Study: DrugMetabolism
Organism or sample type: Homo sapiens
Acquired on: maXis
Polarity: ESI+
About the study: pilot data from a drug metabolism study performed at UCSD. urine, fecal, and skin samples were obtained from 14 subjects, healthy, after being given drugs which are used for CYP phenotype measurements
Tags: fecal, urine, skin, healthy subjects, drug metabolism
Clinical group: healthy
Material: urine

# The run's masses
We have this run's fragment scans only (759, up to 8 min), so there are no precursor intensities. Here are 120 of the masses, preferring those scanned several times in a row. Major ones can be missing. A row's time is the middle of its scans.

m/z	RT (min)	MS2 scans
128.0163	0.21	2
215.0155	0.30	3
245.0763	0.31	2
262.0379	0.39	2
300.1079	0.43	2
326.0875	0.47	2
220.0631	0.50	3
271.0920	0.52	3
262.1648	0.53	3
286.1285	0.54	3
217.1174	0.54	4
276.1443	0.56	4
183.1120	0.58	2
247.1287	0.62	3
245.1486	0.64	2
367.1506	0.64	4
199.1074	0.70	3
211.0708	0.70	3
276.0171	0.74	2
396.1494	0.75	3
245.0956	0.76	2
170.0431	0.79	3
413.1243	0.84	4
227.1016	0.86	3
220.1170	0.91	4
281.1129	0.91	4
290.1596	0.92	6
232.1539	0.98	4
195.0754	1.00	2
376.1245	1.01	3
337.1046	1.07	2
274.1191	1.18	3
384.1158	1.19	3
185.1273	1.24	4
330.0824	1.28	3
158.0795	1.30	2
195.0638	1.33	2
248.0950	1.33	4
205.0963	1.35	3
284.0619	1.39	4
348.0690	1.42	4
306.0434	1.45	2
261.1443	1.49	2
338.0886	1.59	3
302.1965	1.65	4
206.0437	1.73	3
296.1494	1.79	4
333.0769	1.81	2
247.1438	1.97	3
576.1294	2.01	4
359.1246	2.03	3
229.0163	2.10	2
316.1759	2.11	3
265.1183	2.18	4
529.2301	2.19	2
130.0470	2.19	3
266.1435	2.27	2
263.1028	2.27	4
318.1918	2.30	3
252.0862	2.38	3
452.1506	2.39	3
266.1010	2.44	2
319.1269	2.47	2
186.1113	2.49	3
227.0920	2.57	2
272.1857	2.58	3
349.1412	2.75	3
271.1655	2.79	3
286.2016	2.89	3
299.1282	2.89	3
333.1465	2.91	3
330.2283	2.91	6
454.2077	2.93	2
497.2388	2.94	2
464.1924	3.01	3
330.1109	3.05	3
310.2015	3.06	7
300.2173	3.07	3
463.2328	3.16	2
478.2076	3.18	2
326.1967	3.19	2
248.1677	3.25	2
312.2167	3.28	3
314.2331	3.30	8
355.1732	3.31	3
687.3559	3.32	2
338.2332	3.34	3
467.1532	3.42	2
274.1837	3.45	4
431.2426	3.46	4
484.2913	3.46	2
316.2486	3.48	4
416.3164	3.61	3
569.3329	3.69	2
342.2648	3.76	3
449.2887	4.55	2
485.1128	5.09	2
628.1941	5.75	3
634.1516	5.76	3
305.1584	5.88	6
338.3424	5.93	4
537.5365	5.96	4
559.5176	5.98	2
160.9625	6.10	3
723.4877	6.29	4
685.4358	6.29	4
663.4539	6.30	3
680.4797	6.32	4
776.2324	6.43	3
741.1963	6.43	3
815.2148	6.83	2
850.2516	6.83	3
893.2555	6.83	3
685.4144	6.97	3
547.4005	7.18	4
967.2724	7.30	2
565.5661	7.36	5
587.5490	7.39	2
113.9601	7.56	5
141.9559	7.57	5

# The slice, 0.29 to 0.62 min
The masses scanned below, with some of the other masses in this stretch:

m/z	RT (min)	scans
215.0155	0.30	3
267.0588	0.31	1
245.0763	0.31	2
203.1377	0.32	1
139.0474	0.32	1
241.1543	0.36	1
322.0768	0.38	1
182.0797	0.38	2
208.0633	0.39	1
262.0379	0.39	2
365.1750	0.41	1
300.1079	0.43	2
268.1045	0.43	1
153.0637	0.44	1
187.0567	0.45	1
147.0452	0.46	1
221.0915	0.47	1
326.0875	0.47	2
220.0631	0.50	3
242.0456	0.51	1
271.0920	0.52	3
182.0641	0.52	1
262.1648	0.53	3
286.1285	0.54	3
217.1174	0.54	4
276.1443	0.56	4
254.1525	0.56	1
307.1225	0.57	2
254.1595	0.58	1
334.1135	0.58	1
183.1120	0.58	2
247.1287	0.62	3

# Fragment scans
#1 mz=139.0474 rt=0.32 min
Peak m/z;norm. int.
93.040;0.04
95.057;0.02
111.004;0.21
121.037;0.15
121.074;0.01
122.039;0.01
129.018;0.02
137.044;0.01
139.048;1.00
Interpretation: Precursor loses H2O to 121.037. Composition C4H8N2NaO2+; not identified further. This scan alone may not settle the call.

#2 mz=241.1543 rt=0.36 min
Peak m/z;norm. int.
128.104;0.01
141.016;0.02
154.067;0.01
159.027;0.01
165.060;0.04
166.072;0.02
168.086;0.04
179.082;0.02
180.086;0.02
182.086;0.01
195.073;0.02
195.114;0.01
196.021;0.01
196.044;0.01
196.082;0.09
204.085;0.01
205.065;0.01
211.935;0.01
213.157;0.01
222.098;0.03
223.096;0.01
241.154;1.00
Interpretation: Best ion formula, uncertain: C12H21N2O3+.

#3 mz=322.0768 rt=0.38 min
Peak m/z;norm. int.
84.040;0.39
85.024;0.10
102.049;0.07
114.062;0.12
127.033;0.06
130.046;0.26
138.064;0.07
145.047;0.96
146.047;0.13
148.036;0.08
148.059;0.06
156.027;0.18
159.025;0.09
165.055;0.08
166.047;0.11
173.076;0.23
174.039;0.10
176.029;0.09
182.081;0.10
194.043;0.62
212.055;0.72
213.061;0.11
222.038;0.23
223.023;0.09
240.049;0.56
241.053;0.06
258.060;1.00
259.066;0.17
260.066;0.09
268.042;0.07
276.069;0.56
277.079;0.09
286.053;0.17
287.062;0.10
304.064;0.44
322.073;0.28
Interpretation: Ion C11H16NO10+, likely [M+H]+ of C11H15NO10; structure open. (p = 0.91). Class: Carboxylic acids and derivatives.
Possible structures for C11H15NO10 [M+H]+ (probability):
O=C(O)CCC(NC(=O)CC(O)(CC(=O)O)C(=O)O)C(=O)O 0.14
O=C(O)CCC(NC(CC(C(=O)O)C(=O)O)C(=O)O)C(=O)O (in silico) 0.05
not listed 0.81

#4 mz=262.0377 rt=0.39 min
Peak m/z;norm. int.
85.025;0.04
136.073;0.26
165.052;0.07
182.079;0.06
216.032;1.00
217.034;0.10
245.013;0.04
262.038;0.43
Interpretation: Precursor loses CH2O2 to 216.032. [M+H]+ of C9H11NO6S, probably tyrosine O-sulfate, NC(Cc1ccc(OS(=O)(=O)O)cc1)C(=O)O. (p = 0.73). Class: Carboxylic acids and derivatives.
Possible structures for C9H11NO6S [M+H]+ (probability):
tyrosine O-sulfate, NC(Cc1ccc(OS(=O)(=O)O)cc1)C(=O)O 0.73
not listed 0.27

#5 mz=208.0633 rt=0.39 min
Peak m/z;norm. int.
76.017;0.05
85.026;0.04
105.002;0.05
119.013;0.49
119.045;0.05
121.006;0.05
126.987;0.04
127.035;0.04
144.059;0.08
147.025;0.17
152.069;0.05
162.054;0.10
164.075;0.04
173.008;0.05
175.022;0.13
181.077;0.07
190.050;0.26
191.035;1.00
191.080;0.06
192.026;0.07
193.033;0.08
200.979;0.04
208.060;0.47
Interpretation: Precursor loses NH3 to 191.035. Composition C7H14NO4S+; not identified further. This scan alone may not settle the call.

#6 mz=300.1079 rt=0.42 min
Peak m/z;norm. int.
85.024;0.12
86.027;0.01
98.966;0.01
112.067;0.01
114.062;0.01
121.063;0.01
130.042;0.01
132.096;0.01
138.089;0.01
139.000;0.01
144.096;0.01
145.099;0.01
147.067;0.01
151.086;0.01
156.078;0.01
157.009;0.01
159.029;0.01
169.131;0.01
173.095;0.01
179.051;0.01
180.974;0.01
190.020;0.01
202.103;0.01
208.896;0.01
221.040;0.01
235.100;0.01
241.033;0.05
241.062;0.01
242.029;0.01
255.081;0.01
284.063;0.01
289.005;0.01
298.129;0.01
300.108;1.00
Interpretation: Precursor loses C3H9N to 241.033. Best ion formula, uncertain: C13H18NO7+. This scan alone may not settle the call.

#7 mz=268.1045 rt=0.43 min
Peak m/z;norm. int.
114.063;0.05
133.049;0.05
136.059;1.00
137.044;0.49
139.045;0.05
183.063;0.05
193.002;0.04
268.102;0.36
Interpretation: Tentatively Adenosine, Nc1ncnc2c1ncn2C1OC(CO)C(O)C1O or a related isomer (C10H13N5O4, [M+H]+). (p = 0.56). Class: Purine nucleosides.
Possible structures for C10H13N5O4 [M+H]+ (probability):
Adenosine, Nc1ncnc2c1ncn2C1OC(CO)C(O)C1O 0.26
2-(6-aminopurin-9-yl)-5-methoxyoxolane-3,4-diol, COC1OC(n2cnc3c(N)ncnc32)C(O)C1O 0.05
not listed 0.69

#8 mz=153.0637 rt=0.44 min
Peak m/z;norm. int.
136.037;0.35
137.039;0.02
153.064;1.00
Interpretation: Precursor loses NH3 to 136.037. Best ion formula, uncertain: C5H10N2NaO2+. This scan alone may not settle the call. (p = 0.80)

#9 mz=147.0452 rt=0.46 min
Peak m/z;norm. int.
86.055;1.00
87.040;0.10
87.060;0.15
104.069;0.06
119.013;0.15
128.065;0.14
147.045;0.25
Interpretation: Precursor loses C2H4 to 119.013. No confident formula. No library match.

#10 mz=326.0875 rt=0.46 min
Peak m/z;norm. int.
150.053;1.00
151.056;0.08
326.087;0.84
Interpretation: Ion C14H16NO8+, likely [M+H]+ of C14H15NO8; structure open. (p = 0.90) Class: Organooxygen compounds.

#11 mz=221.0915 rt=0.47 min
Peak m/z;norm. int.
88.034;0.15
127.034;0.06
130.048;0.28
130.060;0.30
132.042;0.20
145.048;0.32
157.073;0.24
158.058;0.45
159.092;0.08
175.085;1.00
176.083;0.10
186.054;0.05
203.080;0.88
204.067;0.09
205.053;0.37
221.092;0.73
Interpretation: Precursor loses H2O to 203.080, CH2O2 to 175.085, CH2O2 + H2O to 157.073. Ion C11H13N2O3+, likely [M+H]+ of C11H12N2O3; structure open. (p = 0.86)

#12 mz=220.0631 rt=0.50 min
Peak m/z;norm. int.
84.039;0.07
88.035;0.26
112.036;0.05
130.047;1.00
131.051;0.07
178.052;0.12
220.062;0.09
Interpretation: Precursor loses C2H2O to 178.052. Composition C8H14NO4S+; not identified further. This scan alone may not settle the call. Some main peaks are unassigned, so the spectrum may be mixed.

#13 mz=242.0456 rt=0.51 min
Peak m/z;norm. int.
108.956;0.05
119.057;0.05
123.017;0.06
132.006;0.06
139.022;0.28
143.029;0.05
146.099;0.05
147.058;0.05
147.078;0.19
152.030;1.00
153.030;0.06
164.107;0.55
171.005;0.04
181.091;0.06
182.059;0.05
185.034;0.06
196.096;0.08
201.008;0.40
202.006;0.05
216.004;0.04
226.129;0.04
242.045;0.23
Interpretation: Ion C8H13NNaO4S+, likely [M+Na]+ of C8H13NO4S; structure open. (p = 0.85) Class: Carboxylic acids and derivatives. This scan alone may not settle the call.

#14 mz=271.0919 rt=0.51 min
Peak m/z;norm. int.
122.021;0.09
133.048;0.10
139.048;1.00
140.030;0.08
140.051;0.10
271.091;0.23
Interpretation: Precursor loses C5H8O4 to 139.048. Ion C11H15N2O6+, likely [M+H]+ of C11H14N2O6; structure open. (p = 0.83).
Possible structures for C11H14N2O6 [M+H]+ (probability):
1 Beta-ribofuranosylpyridin-4-one 3-carboxamide, NC(=O)c1cn(C2OC(CO)C(O)C2O)ccc1=O 0.14
NC(=O)c1cccn(C2OC(CO)C(O)C2O)c1=O 0.06
not listed 0.80

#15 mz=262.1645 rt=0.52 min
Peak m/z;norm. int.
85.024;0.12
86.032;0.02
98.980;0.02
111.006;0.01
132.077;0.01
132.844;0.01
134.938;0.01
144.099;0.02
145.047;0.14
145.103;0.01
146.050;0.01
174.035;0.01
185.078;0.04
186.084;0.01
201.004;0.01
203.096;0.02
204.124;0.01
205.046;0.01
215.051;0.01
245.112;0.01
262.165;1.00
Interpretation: Best ion formula, uncertain: C12H24NO5+.

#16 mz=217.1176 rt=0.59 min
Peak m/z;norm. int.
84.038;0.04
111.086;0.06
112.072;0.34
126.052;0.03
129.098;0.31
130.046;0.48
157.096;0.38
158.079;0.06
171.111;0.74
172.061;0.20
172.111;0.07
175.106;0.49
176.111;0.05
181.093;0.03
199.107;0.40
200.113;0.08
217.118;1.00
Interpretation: Ion C9H17N2O4+, likely [M+H]+ of C9H16N2O4; structure open. (p = 0.91). Class: Carboxylic acids and derivatives.
Possible structures for C9H16N2O4 [M+H]+ (probability):
N-acetyltheanine, CCNC(=O)CCC(NC(C)=O)C(=O)O 0.46
not listed 0.54

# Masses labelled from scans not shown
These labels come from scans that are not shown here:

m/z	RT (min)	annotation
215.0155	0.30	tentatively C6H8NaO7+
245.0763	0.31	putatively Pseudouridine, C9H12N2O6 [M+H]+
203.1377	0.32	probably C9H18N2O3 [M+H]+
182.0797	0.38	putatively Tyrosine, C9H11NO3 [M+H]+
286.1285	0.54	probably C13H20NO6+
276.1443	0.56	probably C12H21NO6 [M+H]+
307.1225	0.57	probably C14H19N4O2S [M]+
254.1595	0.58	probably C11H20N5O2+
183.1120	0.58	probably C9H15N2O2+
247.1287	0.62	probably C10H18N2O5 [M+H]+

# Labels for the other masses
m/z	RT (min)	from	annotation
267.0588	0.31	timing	probably [M+Na]+ of the molecule that gives 245.0763 (putatively Pseudouridine)
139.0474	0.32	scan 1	probably C4H8N2NaO2+
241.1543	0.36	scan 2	tentatively C12H21N2O3+
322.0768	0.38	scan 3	probably C11H15NO10 [M+H]+
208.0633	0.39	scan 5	probably C7H14NO4S+
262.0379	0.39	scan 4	likely tyrosine O-sulfate, C9H11NO6S [M+H]+
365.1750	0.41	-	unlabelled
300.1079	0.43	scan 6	tentatively C13H18NO7+
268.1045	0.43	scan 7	tentatively Adenosine or an isomer, C10H13N5O4 [M+H]+
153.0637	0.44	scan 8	tentatively C5H10N2NaO2+
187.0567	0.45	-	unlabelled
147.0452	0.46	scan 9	unlabelled
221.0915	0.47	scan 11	probably C11H12N2O3 [M+H]+
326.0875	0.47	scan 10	probably C14H15NO8 [M+H]+
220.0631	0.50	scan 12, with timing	probably [M+H]+ of the molecule that gives 242.0456 (C8H13NO4S)
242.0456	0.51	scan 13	probably C8H13NO4S [M+Na]+
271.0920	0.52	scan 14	probably C11H14N2O6 [M+H]+
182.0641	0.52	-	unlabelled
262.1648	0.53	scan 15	tentatively C12H24NO5+
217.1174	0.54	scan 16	probably C9H16N2O4 [M+H]+
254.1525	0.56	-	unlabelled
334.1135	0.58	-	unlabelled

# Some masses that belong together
- At 0.31 min, 2 masses probably come from one molecule, putatively Pseudouridine (C9H12N2O6): 245.0763 [M+H]+ and 267.0588 [M+Na]+.
- At 0.51 min, 2 masses probably come from one molecule, C8H13NO4S: 242.0456 [M+Na]+ and 220.0631 [M+H]+.